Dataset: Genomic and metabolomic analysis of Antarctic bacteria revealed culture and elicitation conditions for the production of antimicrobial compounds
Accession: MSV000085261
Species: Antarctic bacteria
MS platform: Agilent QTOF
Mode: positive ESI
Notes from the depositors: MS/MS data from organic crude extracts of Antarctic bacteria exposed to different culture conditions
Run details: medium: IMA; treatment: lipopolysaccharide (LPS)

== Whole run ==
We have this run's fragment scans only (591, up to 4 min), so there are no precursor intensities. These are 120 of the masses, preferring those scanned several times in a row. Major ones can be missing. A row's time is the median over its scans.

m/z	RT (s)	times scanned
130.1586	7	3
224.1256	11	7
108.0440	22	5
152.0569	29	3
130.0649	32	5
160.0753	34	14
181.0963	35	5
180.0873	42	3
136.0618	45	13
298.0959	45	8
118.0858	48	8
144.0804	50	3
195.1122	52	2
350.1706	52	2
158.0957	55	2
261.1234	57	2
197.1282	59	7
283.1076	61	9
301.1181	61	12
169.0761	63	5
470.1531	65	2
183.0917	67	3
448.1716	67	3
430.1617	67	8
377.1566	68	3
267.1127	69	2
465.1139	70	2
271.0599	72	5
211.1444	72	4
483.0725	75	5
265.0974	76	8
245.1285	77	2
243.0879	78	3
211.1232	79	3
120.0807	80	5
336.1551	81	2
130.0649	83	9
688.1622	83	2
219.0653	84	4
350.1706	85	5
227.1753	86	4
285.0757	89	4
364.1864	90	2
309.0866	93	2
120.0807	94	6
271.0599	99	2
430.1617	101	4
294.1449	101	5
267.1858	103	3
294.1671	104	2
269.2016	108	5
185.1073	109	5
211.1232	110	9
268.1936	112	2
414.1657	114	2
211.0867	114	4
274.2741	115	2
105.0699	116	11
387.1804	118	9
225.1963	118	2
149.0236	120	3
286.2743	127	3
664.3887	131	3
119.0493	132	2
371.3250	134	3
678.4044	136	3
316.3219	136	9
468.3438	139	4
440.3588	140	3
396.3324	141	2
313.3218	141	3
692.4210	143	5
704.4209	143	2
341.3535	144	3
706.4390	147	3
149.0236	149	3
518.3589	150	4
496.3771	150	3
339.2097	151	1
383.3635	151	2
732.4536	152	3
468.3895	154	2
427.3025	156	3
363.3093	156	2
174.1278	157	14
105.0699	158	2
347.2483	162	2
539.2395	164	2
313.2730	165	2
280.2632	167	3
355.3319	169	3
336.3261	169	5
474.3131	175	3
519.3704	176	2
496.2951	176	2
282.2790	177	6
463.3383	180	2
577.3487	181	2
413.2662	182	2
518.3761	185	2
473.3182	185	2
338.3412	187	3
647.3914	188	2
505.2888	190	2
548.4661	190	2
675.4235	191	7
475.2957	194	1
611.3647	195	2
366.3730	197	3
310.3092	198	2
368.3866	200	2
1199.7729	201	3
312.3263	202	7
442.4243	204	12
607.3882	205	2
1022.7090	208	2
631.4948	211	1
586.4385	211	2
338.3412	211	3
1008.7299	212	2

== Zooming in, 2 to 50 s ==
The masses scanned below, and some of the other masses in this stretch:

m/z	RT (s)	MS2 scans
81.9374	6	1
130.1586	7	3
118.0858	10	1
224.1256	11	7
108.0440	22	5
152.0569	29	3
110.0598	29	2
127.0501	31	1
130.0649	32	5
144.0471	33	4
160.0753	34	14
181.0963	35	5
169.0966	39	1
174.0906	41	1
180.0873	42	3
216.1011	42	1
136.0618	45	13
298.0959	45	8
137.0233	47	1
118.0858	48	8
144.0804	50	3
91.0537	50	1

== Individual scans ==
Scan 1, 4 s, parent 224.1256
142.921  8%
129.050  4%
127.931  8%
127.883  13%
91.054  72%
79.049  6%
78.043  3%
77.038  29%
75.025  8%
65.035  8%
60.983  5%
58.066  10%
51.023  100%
Ion formula C12H18NO3+; adduct and structure open. This scan alone may not settle the call.
Peak formulas, by exact mass:
  m/z 51.023 C4H3+
  m/z 58.066 C3H8N+
  m/z 77.038 C6H5+
  m/z 91.054 C7H7+

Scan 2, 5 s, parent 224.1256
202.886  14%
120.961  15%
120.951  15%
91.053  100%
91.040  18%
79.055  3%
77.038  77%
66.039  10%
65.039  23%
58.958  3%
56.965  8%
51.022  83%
Ion formula C12H18NO3+; adduct and structure open. This scan alone may not settle the call.
Peak formulas, by exact mass:
  m/z 51.022 C4H3+
  m/z 65.039 C5H5+
  m/z 77.038 C6H5+
  m/z 91.053 C7H7+

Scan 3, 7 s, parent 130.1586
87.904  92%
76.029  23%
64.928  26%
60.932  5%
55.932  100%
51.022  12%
Ion formula probably C8H20N+. Much of the strong signal is not assigned to this ion.

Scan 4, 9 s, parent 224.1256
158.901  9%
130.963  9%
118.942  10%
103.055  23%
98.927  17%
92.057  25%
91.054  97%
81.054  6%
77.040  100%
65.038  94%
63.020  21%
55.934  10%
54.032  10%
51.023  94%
Ion formula C12H18NO3+; adduct and structure open. This scan alone may not settle the call.
Peak formulas, by exact mass:
  m/z 51.023 C4H3+
  m/z 54.032 C3H4N+
  m/z 65.038 C5H5+
  m/z 91.054 C7H7+
  m/z 103.055 C8H7+

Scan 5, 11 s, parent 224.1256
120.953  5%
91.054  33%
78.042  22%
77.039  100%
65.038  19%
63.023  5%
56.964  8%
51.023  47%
Ion formula C12H18NO3+; adduct and structure open. This scan alone may not settle the call.
Peak formulas, by exact mass:
  m/z 51.023 C4H3+
  m/z 63.023 C5H3+
  m/z 65.038 C5H5+
  m/z 77.039 C6H5+
  m/z 91.054 C7H7+

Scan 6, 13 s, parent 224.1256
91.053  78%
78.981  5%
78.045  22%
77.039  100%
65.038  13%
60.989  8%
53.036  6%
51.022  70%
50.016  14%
Ion formula probably C12H18NO3+. This scan alone may not settle the call.
Peak formulas, by exact mass:
  m/z 51.022 C4H3+
  m/z 65.038 C5H5+
  m/z 77.039 C6H5+
  m/z 91.053 C7H7+

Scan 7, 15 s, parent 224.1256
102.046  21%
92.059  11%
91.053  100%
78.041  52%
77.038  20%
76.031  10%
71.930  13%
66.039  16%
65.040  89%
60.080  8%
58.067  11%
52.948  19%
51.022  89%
Ion formula probably C12H18NO3+. This scan alone may not settle the call.
Peak formulas, by exact mass:
  m/z 51.022 C4H3+
  m/z 60.080 C3H10N+
  m/z 65.040 C5H5+
  m/z 77.038 C6H5+
  m/z 91.053 C7H7+

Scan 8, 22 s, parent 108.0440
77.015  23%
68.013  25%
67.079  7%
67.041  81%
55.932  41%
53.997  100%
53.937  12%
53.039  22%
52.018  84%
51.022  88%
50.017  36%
Likely formula C6H5NO ([M+H]+, ion C6H6NO+).
Chance of each structure for C6H5NO [M+H]+:
  Pyridine-3-carbaldehyde, O=Cc1cccnc1 (0.16)
  something else (0.84)
Peak formulas, by exact mass:
  m/z 51.022 C4H3+ loss of C2H3NO
  m/z 52.018 C3H2N+ loss of C3H4O
  m/z 53.039 C4H5+ loss of C2HNO
  m/z 53.997 C2NO+ loss of C4H6
  m/z 68.013 C3H2NO+ loss of C3H4

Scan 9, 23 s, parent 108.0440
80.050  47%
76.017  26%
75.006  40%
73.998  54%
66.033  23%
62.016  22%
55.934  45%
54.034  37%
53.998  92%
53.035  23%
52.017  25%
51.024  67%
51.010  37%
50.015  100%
Likely formula C6H5NO ([M+H]+, ion C6H6NO+).
Peak formulas, by exact mass:
  m/z 53.998 C2NO+ loss of C4H6
  m/z 54.034 C3H4N+ loss of C3H2O
  m/z 66.033 C4H4N+ loss of C2H2O
  m/z 80.050 C5H6N+ loss of CO

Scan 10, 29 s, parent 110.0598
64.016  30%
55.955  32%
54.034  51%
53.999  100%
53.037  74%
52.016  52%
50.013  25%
Likely formula C6H7NO ([M+H]+, ion C6H8NO+). Much of the strong signal is not assigned to this ion.

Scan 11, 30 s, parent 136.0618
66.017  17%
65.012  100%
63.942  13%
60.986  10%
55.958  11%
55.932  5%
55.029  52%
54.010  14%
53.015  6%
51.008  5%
Ion formula C5H6N5+; adduct and structure open. Class: Imidazopyrimidines. This scan alone may not settle the call.
Peak formulas, by exact mass:
  m/z 55.029 C2H3N2+ loss of C3H3N3
  m/z 65.012 C3HN2+ loss of C2H5N3

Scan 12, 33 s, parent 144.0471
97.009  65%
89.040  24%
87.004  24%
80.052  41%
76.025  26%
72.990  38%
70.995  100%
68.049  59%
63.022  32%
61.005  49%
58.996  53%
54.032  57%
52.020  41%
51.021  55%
Likely formula C6H9NOS ([M+H]+, ion C6H10NOS+).
Peak formulas, by exact mass:
  m/z 54.032 C3H4N+ loss of C3H6OS
  m/z 58.996 C2H3S+ loss of C4H7NO
  m/z 63.022 C5H3+
  m/z 68.049 C4H6N+ loss of C2H4OS
  m/z 70.995 C3H3S+ loss of C3H7NO
  m/z 89.040 C4H9S+ loss of C2HNO
  m/z 97.009 C5H5S+ loss of CH5NO

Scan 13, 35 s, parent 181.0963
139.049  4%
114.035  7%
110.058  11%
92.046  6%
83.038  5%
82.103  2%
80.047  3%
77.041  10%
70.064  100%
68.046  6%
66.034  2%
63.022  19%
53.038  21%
Ion formula probably C9H13N2O2+.
Peak formulas, by exact mass:
  m/z 53.038 C4H5+
  m/z 63.022 C5H3+
  m/z 70.064 C4H8N+
  m/z 139.049 C6H7N2O2+ loss of C3H6

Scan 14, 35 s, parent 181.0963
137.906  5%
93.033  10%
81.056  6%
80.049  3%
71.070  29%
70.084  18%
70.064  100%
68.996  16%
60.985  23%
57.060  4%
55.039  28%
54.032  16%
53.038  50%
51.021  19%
Ion formula probably C9H13N2O2+.
Peak formulas, by exact mass:
  m/z 53.038 C4H5+
  m/z 54.032 C3H4N+
  m/z 68.996 C3HO2+
  m/z 70.064 C4H8N+
  m/z 93.033 C6H5O+ loss of C3H8N2O

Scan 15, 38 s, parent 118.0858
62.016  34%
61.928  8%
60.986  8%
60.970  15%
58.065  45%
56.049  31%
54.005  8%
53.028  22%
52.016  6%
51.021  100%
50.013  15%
Ion formula probably C5H12NO2+.
Peak formulas, by exact mass:
  m/z 51.021 C4H3+
  m/z 56.049 C3H6N+ loss of C2H6O2
  m/z 58.065 C3H8N+ loss of C2H4O2

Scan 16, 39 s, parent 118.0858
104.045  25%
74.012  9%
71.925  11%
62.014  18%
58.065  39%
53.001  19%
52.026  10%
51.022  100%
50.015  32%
Ion formula probably C5H12NO2+.
Peak formulas, by exact mass:
  m/z 51.022 C4H3+
  m/z 53.001 C3HO+
  m/z 58.065 C3H8N+ loss of C2H4O2

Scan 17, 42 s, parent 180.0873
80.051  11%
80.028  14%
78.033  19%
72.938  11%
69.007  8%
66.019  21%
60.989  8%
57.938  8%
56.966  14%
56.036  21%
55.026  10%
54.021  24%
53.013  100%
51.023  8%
Likely formula C7H9N5O ([M+H]+, ion C7H10N5O+). This scan alone may not settle the call.
Chance of each structure for C7H9N5O [M+H]+:
  1-methyl-2-(methylamino)-7H-purin-6-one, CNc1nc2nc[nH]c2c(=O)n1C (0.09)
  Cn1cnc2c1c(O)nc(=N)n2C (0.04)
  CN(C)c1nc2nc[nH]c2c(=O)[nH]1 (0.03)
  something else (0.84)
Peak formulas, by exact mass:
  m/z 51.023 C4H3+
  m/z 53.013 C2HN2+
  m/z 69.007 C2HN2O+
  m/z 78.033 C5H4N+
  m/z 80.051 C5H6N+

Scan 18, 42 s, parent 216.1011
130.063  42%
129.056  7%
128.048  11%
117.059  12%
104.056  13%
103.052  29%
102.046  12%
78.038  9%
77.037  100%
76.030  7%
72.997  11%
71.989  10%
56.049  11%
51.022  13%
Likely formula C13H13NO2 ([M+H]+, ion C13H14NO2+).
Peak formulas, by exact mass:
  m/z 51.022 C4H3+
  m/z 56.049 C3H6N+
  m/z 77.037 C6H5+
  m/z 128.048 C9H6N+ loss of C4H8O2
  m/z 130.063 C9H8N+ loss of C4H6O2

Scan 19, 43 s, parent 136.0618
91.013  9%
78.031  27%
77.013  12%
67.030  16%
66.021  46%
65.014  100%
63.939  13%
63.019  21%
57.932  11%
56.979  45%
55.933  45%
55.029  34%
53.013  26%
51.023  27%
Ion formula C5H6N5+; adduct and structure open.
Peak formulas, by exact mass:
  m/z 53.013 C2HN2+ loss of C3H5N3
  m/z 55.029 C2H3N2+ loss of C3H3N3
  m/z 65.014 C3HN2+ loss of C2H5N3
  m/z 67.030 C3H3N2+ loss of C2H3N3
  m/z 77.013 C4HN2+ loss of CH5N3

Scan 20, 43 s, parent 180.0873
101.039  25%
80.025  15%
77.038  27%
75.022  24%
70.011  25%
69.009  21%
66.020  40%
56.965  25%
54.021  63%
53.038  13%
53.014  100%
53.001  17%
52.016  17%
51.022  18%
Ion formula probably C7H10N5O+.
Peak formulas, by exact mass:
  m/z 51.022 C4H3+
  m/z 53.001 C3HO+
  m/z 53.014 C2HN2+
  m/z 53.038 C4H5+
  m/z 69.009 C2HN2O+

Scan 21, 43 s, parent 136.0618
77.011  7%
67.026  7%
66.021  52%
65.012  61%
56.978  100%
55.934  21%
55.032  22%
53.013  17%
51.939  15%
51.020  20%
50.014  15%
Ion formula C5H6N5+; adduct and structure open. Much of the strong signal is not assigned to this ion.

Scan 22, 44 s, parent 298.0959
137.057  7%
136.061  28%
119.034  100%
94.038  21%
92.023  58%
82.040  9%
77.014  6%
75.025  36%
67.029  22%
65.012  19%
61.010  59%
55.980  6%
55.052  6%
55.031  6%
Level 2: 5'-methylthioadenosine | C11H15N5O3S | [M+H]+ | n1(C2OC(CSC)C(O)C2O)cnc2c(N)ncnc21.
Peak formulas, by exact mass:
  m/z 61.010 C2H5S+
  m/z 65.012 C3HN2+
  m/z 67.029 C3H3N2+
  m/z 75.025 C3H7S+
  m/z 77.014 C4HN2+
  m/z 82.040 C3H4N3+
  m/z 92.023 C4H2N3+
  m/z 119.034 C5H3N4+
  m/z 136.061 C5H6N5+ protonated adenine

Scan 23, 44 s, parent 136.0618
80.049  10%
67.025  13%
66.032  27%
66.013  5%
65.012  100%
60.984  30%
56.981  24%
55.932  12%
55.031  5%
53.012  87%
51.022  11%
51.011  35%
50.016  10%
Ion formula C5H6N5+; adduct and structure open.
Peak formulas, by exact mass:
  m/z 53.012 C2HN2+ loss of C3H5N3
  m/z 55.031 C2H3N2+ loss of C3H3N3
  m/z 65.012 C3HN2+ loss of C2H5N3

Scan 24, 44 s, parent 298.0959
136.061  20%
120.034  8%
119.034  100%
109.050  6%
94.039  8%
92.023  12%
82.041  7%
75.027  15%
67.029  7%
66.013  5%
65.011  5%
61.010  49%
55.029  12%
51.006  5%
[M+H]+ of C11H15N5O3S. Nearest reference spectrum 5'-methylthioadenosine, n1cnc(N)c2ncn(C3OC(CSC)C(O)C3O)c12; the fit is partial, so an isomer is as likely. Compound class: Nucleosides, nucleotides, and analogues > 5-deoxyribonucleosides.
Peak formulas, by exact mass:
  m/z 55.029 C2H3N2+
  m/z 61.010 C2H5S+
  m/z 67.029 C3H3N2+
  m/z 75.027 C3H7S+
  m/z 92.023 C4H2N3+
  m/z 94.039 C4H4N3+
  m/z 109.050 C4H5N4+
  m/z 119.034 C5H3N4+
  m/z 136.061 C5H6N5+

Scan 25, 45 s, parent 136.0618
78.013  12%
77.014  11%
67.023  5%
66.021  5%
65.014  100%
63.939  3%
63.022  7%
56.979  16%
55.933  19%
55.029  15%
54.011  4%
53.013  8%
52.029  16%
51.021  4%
Ion formula C5H6N5+; adduct and structure open.
Peak formulas, by exact mass:
  m/z 53.013 C2HN2+ loss of C3H5N3
  m/z 55.029 C2H3N2+ loss of C3H3N3
  m/z 65.014 C3HN2+ loss of C2H5N3
  m/z 77.014 C4HN2+ loss of CH5N3

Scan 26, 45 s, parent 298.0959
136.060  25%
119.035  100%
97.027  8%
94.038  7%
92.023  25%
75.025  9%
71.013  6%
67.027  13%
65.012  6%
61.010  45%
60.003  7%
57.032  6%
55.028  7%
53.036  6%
[M+H]+ of C11H15N5O3S. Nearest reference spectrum 5'-methylthioadenosine, CSCC1OC(n2cnc3c(N)ncnc32)C(O)C1O; the fit is partial, so an isomer is as likely.
Peak formulas, by exact mass:
  m/z 55.028 C2H3N2+
  m/z 61.010 C2H5S+
  m/z 65.012 C3HN2+
  m/z 67.027 C3H3N2+
  m/z 71.013 C3H3O2+
  m/z 75.025 C3H7S+
  m/z 92.023 C4H2N3+
  m/z 119.035 C5H3N4+
  m/z 136.060 C5H6N5+

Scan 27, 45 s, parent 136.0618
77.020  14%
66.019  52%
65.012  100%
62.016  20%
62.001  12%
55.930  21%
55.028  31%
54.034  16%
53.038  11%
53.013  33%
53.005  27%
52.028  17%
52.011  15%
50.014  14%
Ion formula C5H6N5+; adduct and structure open.
Peak formulas, by exact mass:
  m/z 53.013 C2HN2+ loss of C3H5N3
  m/z 54.034 C3H4N+ loss of C2H2N4
  m/z 55.028 C2H3N2+ loss of C3H3N3
  m/z 65.012 C3HN2+ loss of C2H5N3

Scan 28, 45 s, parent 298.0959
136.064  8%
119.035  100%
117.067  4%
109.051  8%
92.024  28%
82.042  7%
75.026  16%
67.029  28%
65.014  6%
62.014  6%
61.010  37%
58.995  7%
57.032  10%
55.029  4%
Formula C11H15N5O3S, ion [M+H]+. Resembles 5'-methylthioadenosine (CSCC1OC(n2cnc3c(N)ncnc32)C(O)C1O) but not peak for peak; possibly an isomer.
Peak formulas, by exact mass:
  m/z 55.029 C2H3N2+
  m/z 58.995 C2H3S+
  m/z 61.010 C2H5S+
  m/z 65.014 C3HN2+
  m/z 67.029 C3H3N2+
  m/z 75.026 C3H7S+
  m/z 92.024 C4H2N3+
  m/z 109.051 C4H5N4+
  m/z 119.035 C5H3N4+

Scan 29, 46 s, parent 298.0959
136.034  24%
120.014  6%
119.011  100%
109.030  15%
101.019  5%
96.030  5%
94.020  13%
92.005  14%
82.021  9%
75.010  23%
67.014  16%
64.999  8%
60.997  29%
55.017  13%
Likely 5'-methylthioadenosine, CSCC1OC(n2cnc3c(N)ncnc32)C(O)C1O (C11H15N5O3S, [M+H]+). This scan alone may not settle the call.
Chance of each structure for C11H15N5O3S [M+H]+:
  5'-methylthioadenosine, CSCC1OC(n2cnc3c(N)ncnc32)C(O)C1O (0.77)
  something else (0.23)
Peak formulas, by exact mass:
  m/z 55.017 C3H3O+

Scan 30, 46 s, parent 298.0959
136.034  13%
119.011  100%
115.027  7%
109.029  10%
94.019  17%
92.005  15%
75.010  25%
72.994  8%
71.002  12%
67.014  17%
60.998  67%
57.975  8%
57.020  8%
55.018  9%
Likely 5'-methylthioadenosine, CSCC1OC(n2cnc3c(N)ncnc32)C(O)C1O (C11H15N5O3S, [M+H]+). Class: 5'-deoxyribonucleosides. This scan alone may not settle the call.
Chance of each structure for C11H15N5O3S [M+H]+:
  5'-methylthioadenosine, CSCC1OC(n2cnc3c(N)ncnc32)C(O)C1O (0.77)
  something else (0.23)
Peak formulas, by exact mass:
  m/z 55.018 C3H3O+
  m/z 57.975 CNS+
  m/z 109.029 C6H5O2+

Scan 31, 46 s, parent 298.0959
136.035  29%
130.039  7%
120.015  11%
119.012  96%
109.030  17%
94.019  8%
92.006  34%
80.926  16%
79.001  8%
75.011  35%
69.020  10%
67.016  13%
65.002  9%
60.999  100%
Likely 5'-methylthioadenosine, CSCC1OC(n2cnc3c(N)ncnc32)C(O)C1O (C11H15N5O3S, [M+H]+). Class: 5'-deoxyribonucleosides. This scan alone may not settle the call.
Chance of each structure for C11H15N5O3S [M+H]+:
  5'-methylthioadenosine, CSCC1OC(n2cnc3c(N)ncnc32)C(O)C1O (0.77)
  something else (0.23)
Peak formulas, by exact mass:
  m/z 65.002 C4HO+
  m/z 109.030 C3H9O2S+
  m/z 130.039 C7H4N3+

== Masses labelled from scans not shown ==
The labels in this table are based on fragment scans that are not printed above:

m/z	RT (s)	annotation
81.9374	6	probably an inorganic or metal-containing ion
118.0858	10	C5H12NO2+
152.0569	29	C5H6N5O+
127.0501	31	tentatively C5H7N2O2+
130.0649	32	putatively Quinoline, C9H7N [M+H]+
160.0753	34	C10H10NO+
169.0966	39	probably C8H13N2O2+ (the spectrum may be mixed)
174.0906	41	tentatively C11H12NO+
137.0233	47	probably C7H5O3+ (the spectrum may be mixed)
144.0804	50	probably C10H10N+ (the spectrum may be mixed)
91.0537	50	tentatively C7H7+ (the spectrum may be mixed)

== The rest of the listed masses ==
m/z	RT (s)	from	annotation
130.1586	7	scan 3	tentatively C8H20N+ (the spectrum may be mixed)
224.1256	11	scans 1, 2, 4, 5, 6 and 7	probably C12H18NO3+
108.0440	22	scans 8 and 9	probably C6H5NO [M+H]+
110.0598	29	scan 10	probably C6H7NO [M+H]+ (the spectrum may be mixed)
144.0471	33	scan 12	probably C6H9NOS [M+H]+
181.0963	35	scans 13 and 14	tentatively C9H13N2O2+
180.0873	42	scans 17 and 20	probably C7H9N5O [M+H]+
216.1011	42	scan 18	probably C13H13NO2 [M+H]+
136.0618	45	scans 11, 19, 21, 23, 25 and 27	probably C5H6N5+
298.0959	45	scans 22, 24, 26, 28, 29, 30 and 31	putatively 5'-methylthioadenosine, C11H15N5O3S [M+H]+
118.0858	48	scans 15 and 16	tentatively C5H12NO2+